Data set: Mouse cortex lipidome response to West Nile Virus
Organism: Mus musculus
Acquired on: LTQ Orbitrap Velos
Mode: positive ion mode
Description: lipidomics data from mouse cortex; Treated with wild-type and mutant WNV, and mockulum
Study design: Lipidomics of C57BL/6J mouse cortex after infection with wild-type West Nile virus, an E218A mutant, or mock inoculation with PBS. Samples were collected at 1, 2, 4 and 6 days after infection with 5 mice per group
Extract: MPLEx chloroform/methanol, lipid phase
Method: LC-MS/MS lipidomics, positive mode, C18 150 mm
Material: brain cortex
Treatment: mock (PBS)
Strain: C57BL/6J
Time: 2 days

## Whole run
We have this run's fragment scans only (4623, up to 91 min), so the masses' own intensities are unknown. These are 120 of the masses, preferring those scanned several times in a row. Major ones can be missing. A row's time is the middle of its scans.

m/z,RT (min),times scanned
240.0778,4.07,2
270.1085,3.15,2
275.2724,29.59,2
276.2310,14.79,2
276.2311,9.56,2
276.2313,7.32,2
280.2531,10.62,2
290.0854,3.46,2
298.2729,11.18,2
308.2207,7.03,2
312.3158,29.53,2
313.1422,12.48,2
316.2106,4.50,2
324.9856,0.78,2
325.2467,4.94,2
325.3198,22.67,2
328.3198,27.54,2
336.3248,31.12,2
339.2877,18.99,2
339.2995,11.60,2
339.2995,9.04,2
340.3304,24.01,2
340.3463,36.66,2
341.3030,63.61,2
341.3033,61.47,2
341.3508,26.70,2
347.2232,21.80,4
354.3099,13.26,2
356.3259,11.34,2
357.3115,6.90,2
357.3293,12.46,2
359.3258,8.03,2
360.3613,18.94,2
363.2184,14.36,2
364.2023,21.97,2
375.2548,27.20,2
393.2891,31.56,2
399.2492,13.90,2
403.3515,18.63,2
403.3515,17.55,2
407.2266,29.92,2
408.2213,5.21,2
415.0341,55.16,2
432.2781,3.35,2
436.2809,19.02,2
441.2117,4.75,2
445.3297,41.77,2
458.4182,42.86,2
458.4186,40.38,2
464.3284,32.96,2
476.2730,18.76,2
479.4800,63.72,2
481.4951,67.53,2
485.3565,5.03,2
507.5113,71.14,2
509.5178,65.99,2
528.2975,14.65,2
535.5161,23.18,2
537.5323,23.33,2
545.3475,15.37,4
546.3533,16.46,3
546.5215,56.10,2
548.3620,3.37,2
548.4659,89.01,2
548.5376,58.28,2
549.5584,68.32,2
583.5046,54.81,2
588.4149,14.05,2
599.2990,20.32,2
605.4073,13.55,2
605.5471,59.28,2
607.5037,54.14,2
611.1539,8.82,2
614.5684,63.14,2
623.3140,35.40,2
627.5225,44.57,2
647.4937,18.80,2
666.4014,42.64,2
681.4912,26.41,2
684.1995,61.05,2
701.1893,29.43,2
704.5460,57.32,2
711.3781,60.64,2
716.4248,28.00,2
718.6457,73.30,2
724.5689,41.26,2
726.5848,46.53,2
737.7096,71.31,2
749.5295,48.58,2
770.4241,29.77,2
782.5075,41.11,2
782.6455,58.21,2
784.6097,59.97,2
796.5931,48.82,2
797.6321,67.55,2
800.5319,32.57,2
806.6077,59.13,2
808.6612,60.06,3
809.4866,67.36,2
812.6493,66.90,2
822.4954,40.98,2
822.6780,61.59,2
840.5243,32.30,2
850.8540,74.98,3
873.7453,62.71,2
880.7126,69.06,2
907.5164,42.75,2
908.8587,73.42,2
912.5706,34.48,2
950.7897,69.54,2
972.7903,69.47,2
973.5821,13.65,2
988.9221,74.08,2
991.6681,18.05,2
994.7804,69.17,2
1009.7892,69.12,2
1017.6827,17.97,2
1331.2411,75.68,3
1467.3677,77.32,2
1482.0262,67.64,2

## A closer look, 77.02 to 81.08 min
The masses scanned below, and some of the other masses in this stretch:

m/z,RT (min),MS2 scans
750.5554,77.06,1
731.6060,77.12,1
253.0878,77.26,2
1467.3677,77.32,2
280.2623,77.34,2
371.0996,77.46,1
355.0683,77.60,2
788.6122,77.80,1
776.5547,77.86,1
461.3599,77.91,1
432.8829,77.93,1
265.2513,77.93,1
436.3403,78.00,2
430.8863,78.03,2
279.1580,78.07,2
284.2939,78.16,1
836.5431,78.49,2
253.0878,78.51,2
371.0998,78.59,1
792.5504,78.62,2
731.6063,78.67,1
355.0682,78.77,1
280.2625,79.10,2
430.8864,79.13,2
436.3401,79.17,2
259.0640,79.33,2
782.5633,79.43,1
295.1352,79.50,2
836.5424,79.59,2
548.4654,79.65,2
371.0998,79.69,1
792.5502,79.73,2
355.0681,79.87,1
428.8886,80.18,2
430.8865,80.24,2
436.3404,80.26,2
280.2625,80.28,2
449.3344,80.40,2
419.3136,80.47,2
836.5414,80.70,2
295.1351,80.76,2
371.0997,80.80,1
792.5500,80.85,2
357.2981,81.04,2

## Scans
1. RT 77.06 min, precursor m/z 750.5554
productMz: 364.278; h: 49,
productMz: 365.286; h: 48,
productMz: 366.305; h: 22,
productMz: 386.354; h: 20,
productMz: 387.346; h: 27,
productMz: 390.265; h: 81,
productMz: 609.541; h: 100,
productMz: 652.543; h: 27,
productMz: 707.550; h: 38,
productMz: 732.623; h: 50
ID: Mass differences fit HNCO to 707.550, C2H8NO4P to 609.541.

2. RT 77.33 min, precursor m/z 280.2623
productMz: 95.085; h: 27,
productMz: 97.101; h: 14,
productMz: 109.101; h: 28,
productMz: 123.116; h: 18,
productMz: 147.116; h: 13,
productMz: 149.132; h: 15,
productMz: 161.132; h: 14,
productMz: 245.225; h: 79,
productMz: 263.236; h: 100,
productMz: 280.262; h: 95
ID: C18H34NO+; most likely C18H33NO as [M+H]+. No structure assigned. Class: Fatty Acyls.
Peak assignments:
95.085 C7H11+ (loss of C11H23NO)
97.101 C7H13+ (loss of C11H21NO)
109.101 C8H13+ (loss of C10H21NO)
123.116 C9H15+ (loss of C9H19NO)
147.116 C11H15+
149.132 C11H17+ (loss of C7H17NO)
245.225 C18H29+ (loss of H2O + NH3)
263.236 C18H31O+ (loss of NH3)
280.262 C18H34NO+ precursor

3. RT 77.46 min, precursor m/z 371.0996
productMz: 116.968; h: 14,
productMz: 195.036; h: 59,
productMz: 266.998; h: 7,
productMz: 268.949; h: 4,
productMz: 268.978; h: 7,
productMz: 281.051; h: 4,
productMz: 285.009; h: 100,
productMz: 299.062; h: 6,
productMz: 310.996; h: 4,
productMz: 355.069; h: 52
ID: Likely siloxane background ion.

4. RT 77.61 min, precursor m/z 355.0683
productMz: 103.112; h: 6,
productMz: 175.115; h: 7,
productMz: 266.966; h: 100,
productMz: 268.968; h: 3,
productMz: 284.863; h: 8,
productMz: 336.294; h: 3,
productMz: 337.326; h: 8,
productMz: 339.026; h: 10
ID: Likely siloxane background ion. This scan alone may not settle the call.

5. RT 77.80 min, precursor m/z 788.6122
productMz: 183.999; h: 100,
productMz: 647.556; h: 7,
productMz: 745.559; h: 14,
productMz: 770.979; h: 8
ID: Best ion formula, uncertain: C44H87NO8P+. This scan alone may not settle the call.

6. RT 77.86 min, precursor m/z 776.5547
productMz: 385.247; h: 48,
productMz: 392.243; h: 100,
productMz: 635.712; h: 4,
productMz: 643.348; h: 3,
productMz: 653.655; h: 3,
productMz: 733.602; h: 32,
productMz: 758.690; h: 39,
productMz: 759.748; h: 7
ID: Best ion formula, uncertain: C45H79NO7P+.

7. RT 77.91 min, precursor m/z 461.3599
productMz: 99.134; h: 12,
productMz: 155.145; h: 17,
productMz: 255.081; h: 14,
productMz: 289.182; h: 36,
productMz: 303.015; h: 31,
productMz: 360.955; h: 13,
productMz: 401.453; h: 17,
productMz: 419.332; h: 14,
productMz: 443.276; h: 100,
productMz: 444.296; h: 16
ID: Best ion formula, uncertain: C29H49O4+. This scan alone may not settle the call.

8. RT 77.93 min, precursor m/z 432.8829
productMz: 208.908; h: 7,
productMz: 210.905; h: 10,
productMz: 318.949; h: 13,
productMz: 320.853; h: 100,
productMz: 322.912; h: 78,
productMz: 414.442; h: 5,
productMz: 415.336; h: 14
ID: Likely inorganic or metal-containing ion. This scan alone may not settle the call.

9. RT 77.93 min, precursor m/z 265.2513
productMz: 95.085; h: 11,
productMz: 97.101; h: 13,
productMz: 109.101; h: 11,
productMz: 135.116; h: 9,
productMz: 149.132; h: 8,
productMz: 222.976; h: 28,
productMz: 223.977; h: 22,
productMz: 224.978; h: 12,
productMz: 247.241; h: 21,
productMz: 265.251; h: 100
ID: Ion formula C18H33O+; adduct and structure open. Class: Fatty Acyls.
Peak assignments:
95.085 C7H11+ (loss of C11H22O)
97.101 C7H13+ (loss of C11H20O)
109.101 C8H13+ (loss of C10H20O)
135.116 C10H15+ (loss of C8H18O)
149.132 C11H17+ (loss of C7H16O)
247.241 C18H31+ (loss of H2O)
265.251 C18H33O+ precursor

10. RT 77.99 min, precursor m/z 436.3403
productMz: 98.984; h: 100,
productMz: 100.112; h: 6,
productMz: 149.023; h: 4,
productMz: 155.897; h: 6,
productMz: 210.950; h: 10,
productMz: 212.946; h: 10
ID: Best ion formula, uncertain: C26H46NO4+. This scan alone may not settle the call. Some main peaks are unassigned, so the spectrum may be mixed.

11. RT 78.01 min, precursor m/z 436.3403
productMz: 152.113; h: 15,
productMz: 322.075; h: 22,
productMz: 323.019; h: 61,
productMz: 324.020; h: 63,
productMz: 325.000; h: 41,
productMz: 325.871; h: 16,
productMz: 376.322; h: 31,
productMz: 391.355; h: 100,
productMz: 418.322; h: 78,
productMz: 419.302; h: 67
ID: Best ion formula, uncertain: C26H46NO4+. Some main peaks are unassigned, so the spectrum may be mixed.

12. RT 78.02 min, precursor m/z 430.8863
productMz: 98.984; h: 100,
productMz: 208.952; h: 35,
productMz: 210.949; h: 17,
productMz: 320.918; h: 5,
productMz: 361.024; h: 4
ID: Likely inorganic or metal-containing ion.

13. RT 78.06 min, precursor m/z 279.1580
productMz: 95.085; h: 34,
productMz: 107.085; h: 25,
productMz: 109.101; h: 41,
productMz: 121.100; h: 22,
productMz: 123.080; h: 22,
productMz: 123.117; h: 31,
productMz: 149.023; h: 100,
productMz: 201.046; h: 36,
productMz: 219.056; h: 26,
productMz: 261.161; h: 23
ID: C16H23O4+; most likely C16H22O4 as [M+H]+. No structure assigned.
Peak assignments:
95.085 C7H11+ (loss of C9H12O4)
107.085 C8H11+ (loss of C8H12O4)
109.101 C8H13+ (loss of C8H10O4)
121.100 C9H13+ (loss of C7H10O4)
123.080 C8H11O+ (loss of C8H12O3)
123.117 C9H15+ (loss of C7H8O4)
149.023 C8H5O3+ (loss of C8H18O)

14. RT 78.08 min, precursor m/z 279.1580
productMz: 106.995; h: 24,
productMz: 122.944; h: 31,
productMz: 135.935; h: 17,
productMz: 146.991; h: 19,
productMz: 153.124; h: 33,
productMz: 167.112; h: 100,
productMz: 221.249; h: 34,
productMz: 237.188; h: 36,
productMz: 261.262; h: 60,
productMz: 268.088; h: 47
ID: Ion formula C16H23O4+; adduct and structure open. This scan alone may not settle the call. Some main peaks are unassigned, so the spectrum may be mixed.

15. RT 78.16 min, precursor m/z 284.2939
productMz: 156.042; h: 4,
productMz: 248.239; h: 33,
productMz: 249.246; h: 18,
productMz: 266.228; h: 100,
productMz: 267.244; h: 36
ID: Best ion formula, uncertain: C18H38NO+.

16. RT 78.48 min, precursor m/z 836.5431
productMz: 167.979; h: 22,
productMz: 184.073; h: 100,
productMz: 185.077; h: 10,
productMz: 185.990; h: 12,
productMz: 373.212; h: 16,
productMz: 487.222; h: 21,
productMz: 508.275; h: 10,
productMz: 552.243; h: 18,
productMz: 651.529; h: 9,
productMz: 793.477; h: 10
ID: Best ion formula, uncertain: C46H79NO10P+.
Peak assignments:
184.073 C5H15NO4P+
373.212 C19H34O5P+

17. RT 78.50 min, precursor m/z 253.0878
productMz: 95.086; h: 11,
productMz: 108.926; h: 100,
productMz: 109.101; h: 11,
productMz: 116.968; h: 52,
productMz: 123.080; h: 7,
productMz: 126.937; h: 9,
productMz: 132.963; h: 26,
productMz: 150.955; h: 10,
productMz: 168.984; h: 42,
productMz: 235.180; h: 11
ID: Fragments with one fitting formula: 123.080 C8H11O+, 109.101 C8H13+, 95.086 C7H11+.

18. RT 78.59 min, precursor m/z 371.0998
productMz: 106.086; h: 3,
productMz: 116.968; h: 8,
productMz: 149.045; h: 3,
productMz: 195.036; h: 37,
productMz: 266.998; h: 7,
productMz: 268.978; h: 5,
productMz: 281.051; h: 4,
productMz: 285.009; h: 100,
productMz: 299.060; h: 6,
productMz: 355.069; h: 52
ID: Likely siloxane background ion.

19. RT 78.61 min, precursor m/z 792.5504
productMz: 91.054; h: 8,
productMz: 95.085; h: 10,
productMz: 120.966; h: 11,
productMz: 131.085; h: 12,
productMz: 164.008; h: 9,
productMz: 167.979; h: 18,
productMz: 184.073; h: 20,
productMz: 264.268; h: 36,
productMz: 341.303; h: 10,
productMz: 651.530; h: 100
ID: Ion formula C45H79NO8P+; adduct and structure open.

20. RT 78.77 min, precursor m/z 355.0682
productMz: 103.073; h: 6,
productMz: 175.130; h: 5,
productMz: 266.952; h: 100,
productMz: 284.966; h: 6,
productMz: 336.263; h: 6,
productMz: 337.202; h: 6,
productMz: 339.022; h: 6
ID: Likely siloxane background ion. This scan alone may not settle the call.

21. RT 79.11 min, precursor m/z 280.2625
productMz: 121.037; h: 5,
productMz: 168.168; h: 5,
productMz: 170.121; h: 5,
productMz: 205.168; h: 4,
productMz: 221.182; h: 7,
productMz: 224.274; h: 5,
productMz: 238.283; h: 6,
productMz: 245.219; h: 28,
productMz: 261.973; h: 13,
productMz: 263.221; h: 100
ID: Ion formula C18H34NO+; adduct and structure open. This scan alone may not settle the call. Some main peaks are unassigned, so the spectrum may be mixed.

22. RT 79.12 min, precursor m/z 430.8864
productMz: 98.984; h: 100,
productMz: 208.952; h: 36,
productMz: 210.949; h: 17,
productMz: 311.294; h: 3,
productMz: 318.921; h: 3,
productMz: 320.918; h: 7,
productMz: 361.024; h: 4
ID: Likely inorganic or metal-containing ion.

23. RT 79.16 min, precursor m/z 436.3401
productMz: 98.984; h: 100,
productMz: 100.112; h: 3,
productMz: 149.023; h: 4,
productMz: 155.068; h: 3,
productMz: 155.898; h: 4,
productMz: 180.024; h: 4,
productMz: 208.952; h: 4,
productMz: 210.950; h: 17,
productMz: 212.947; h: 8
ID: Best ion formula, uncertain: C26H46NO4+. This scan alone may not settle the call. Some main peaks are unassigned, so the spectrum may be mixed.

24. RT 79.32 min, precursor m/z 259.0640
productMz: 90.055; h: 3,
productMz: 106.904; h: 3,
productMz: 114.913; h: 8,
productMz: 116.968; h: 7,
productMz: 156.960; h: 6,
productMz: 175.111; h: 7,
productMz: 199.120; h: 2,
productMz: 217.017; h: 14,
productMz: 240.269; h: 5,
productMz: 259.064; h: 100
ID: Mass differences fit C3H6 to 217.017.

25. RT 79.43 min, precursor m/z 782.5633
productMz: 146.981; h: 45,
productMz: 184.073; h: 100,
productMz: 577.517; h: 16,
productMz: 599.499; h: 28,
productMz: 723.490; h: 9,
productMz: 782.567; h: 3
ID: Ion formula C42H82NNaO8P+; adduct and structure open.
Peak assignments:
146.981 C2H5NaO4P+
599.499 C37H68NaO4+ (loss of C5H14NO4P)
723.490 C39H73NaO8P+ (loss of C3H9N)
782.567 C42H82NNaO8P+ precursor

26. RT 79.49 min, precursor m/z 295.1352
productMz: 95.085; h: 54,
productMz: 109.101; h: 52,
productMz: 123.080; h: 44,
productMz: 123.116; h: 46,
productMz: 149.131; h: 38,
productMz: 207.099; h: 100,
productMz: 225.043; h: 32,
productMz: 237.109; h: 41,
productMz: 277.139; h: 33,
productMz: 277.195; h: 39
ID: Fragments with one fitting formula: 123.116 C9H15+, 123.080 C8H11O+, 109.101 C8H13+, 95.085 C7H11+.

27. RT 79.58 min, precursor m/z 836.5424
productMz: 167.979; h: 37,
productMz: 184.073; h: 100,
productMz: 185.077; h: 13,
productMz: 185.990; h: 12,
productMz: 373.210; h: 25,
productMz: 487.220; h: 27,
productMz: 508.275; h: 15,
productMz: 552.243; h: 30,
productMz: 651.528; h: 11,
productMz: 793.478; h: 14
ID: Best ion formula, uncertain: C46H79NO10P+.

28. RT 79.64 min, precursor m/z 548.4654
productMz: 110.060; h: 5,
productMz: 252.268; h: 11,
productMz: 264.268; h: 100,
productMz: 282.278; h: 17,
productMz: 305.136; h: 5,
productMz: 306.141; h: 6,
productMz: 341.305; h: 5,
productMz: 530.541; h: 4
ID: Best ion formula, uncertain: C34H62NO4+. The call may need more than this one scan.
Peak assignments:
110.060 C6H8NO+
252.268 C17H34N+
264.268 C18H34N+
282.278 C18H36NO+
341.305 C21H41O3+

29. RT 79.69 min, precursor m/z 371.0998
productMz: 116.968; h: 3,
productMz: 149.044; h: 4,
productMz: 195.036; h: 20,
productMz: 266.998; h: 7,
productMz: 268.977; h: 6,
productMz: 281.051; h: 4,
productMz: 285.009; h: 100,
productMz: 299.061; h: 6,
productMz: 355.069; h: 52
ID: Likely siloxane background ion. This scan alone may not settle the call.

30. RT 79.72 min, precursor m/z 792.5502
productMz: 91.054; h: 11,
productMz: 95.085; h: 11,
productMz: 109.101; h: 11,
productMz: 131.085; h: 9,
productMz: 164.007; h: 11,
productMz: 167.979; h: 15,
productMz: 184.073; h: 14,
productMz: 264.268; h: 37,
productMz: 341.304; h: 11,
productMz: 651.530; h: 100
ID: Ion formula C45H79NO8P+; adduct and structure open.

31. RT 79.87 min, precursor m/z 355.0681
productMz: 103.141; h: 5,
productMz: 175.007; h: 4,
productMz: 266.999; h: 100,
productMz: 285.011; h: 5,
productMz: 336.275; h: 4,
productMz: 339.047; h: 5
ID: Likely siloxane background ion. This scan alone may not settle the call.

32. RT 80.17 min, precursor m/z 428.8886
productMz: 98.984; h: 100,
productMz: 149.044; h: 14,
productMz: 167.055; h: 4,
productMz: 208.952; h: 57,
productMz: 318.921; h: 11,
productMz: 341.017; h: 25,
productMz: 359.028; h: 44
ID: [M+H]+ of C9H15Cl6O4P; probably Tris(1,3-dichloro-2-propyl) phosphate, O=P(OC(CCl)CCl)(OC(CCl)CCl)OC(CCl)CCl or a near isomer. Class: Organic phosphoric acids and derivatives.
Peak assignments:
208.952 C3H8Cl2O4P+
Possible structures for C9H15Cl6O4P [M+H]+ (probability):
Tris(1,3-dichloro-2-propyl) phosphate, O=P(OC(CCl)CCl)(OC(CCl)CCl)OC(CCl)CCl (0.49)
not listed (0.51)

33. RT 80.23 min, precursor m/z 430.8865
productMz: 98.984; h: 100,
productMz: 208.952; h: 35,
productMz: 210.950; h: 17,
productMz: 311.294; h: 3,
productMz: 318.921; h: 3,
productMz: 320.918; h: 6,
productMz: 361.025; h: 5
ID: Likely inorganic or metal-containing ion.

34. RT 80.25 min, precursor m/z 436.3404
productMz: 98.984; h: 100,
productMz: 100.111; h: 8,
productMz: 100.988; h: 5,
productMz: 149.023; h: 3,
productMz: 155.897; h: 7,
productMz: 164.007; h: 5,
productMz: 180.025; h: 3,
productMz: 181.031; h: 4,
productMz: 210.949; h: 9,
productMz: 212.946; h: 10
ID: Best ion formula, uncertain: C26H46NO4+. This scan alone may not settle the call. Some main peaks are unassigned, so the spectrum may be mixed.

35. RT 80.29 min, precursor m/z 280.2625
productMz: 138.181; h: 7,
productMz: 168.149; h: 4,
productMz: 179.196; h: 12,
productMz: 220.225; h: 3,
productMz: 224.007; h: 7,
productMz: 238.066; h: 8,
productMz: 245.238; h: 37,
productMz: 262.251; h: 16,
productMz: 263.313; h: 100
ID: Ion formula C18H34NO+; adduct and structure open. This scan alone may not settle the call. Some main peaks are unassigned, so the spectrum may be mixed.

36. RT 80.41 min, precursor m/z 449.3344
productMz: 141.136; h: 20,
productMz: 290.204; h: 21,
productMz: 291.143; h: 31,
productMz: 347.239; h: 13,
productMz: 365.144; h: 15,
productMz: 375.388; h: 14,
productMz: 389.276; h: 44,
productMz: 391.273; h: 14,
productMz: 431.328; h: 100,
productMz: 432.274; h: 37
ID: Best ion formula, uncertain: C26H45N2O4+.

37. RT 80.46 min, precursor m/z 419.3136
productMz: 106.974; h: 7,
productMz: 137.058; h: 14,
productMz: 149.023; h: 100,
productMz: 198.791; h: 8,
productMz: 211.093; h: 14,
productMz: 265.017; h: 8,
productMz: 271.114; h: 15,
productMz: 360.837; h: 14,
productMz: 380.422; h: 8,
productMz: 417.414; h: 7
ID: Best ion formula, uncertain: C26H43O4+. Class: Benzene and substituted derivatives.
Peak assignments:
149.023 C8H5O3+

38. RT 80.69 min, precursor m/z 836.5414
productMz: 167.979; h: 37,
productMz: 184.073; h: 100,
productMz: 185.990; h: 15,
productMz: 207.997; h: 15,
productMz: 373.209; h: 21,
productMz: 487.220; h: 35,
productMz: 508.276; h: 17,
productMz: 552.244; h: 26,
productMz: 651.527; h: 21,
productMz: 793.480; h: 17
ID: Best ion formula, uncertain: C46H79NO10P+.

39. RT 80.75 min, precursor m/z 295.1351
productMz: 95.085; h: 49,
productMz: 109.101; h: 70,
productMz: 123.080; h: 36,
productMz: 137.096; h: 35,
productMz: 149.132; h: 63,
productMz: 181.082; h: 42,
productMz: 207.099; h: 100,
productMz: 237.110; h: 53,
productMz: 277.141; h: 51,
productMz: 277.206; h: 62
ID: Fragments with one fitting formula: 149.132 C11H17+, 137.096 C9H13O+, 123.080 C8H11O+, 109.101 C8H13+, 95.085 C7H11+.

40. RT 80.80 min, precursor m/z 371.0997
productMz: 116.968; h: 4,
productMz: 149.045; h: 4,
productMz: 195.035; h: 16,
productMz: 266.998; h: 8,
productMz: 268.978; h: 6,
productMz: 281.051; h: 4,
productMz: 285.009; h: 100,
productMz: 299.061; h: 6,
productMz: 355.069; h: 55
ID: Likely siloxane background ion.

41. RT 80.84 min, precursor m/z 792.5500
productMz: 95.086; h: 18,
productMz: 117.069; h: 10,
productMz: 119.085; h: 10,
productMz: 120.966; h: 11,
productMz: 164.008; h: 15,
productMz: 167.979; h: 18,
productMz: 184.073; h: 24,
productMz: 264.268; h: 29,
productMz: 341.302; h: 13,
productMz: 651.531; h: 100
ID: Ion formula C45H79NO8P+; adduct and structure open.

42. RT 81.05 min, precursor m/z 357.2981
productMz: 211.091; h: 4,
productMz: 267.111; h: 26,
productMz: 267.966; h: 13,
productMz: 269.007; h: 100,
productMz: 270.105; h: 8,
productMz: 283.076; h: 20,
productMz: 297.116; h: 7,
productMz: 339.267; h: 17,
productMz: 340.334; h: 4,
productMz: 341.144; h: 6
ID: Best ion formula, uncertain: C21H41O4+. This scan alone may not settle the call. Some main peaks are unassigned, so the spectrum may be mixed.

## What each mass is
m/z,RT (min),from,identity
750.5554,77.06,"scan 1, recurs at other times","unlabelled (perhaps background, or a peak's tail)"
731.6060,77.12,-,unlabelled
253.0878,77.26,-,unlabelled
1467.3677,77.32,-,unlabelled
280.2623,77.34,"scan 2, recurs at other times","probably C18H33NO [M+H]+ (perhaps background, or a peak's tail)"
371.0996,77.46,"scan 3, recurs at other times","probably a siloxane background ion (perhaps background, or a peak's tail)"
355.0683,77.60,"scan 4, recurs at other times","probably a siloxane background ion (perhaps background, or a peak's tail)"
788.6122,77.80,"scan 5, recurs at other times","tentatively C44H87NO8P+ (perhaps background, or a peak's tail)"
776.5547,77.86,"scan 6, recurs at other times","tentatively C45H79NO7P+ (perhaps background, or a peak's tail)"
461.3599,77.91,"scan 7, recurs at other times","tentatively C29H49O4+ (perhaps background, or a peak's tail)"
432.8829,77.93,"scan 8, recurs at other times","probably an inorganic or metal-containing ion (perhaps background, or a peak's tail)"
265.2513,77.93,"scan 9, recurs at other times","C18H33O+ (perhaps background, or a peak's tail)"
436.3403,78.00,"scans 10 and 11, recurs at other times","tentatively C26H46NO4+ (the spectrum may be mixed) (perhaps background, or a peak's tail)"
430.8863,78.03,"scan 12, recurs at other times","probably an inorganic or metal-containing ion (perhaps background, or a peak's tail)"
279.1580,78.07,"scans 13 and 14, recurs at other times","probably C16H22O4 [M+H]+ (perhaps background, or a peak's tail)"
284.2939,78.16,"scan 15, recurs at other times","tentatively C18H38NO+ (perhaps background, or a peak's tail)"
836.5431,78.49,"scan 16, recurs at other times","tentatively C46H79NO10P+ (perhaps background, or a peak's tail)"
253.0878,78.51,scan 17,unlabelled
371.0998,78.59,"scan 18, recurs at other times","probably a siloxane background ion (perhaps background, or a peak's tail)"
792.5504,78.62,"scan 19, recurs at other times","probably C45H79NO8P+ (perhaps background, or a peak's tail)"
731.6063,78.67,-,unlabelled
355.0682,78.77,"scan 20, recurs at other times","probably a siloxane background ion (perhaps background, or a peak's tail)"
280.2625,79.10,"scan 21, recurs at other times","probably C18H34NO+ (the spectrum may be mixed) (perhaps background, or a peak's tail)"
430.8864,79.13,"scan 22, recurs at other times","probably an inorganic or metal-containing ion (perhaps background, or a peak's tail)"
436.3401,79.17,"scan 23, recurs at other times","tentatively C26H46NO4+ (the spectrum may be mixed) (perhaps background, or a peak's tail)"
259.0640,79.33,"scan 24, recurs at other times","unlabelled (perhaps background, or a peak's tail)"
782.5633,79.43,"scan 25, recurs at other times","C42H82NNaO8P+ (perhaps background, or a peak's tail)"
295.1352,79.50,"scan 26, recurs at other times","unlabelled (perhaps background, or a peak's tail)"
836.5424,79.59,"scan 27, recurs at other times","tentatively C46H79NO10P+ (perhaps background, or a peak's tail)"
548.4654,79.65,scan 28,tentatively C34H62NO4+
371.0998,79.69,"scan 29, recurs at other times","probably a siloxane background ion (perhaps background, or a peak's tail)"
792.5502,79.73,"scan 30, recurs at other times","probably C45H79NO8P+ (perhaps background, or a peak's tail)"
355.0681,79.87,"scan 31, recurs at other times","probably a siloxane background ion (perhaps background, or a peak's tail)"
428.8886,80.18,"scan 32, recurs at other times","likely Tris(1,3-dichloro-2-propyl) phosphate or an isomer, C9H15Cl6O4P [M+H]+, usually a lab contaminant (perhaps background, or a peak's tail)"
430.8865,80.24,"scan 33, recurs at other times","probably an inorganic or metal-containing ion (perhaps background, or a peak's tail)"
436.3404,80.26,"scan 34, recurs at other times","tentatively C26H46NO4+ (the spectrum may be mixed) (perhaps background, or a peak's tail)"
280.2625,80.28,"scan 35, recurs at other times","probably C18H34NO+ (the spectrum may be mixed) (perhaps background, or a peak's tail)"
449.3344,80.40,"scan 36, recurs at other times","tentatively C26H45N2O4+ (perhaps background, or a peak's tail)"
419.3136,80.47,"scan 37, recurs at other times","tentatively C26H43O4+ (perhaps background, or a peak's tail)"
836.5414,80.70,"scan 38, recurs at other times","tentatively C46H79NO10P+ (perhaps background, or a peak's tail)"
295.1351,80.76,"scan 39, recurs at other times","unlabelled (perhaps background, or a peak's tail)"
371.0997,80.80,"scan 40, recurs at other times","probably a siloxane background ion (perhaps background, or a peak's tail)"
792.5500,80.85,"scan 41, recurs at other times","probably C45H79NO8P+ (perhaps background, or a peak's tail)"
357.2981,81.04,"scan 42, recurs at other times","tentatively C21H41O4+ (the spectrum may be mixed) (perhaps background, or a peak's tail)"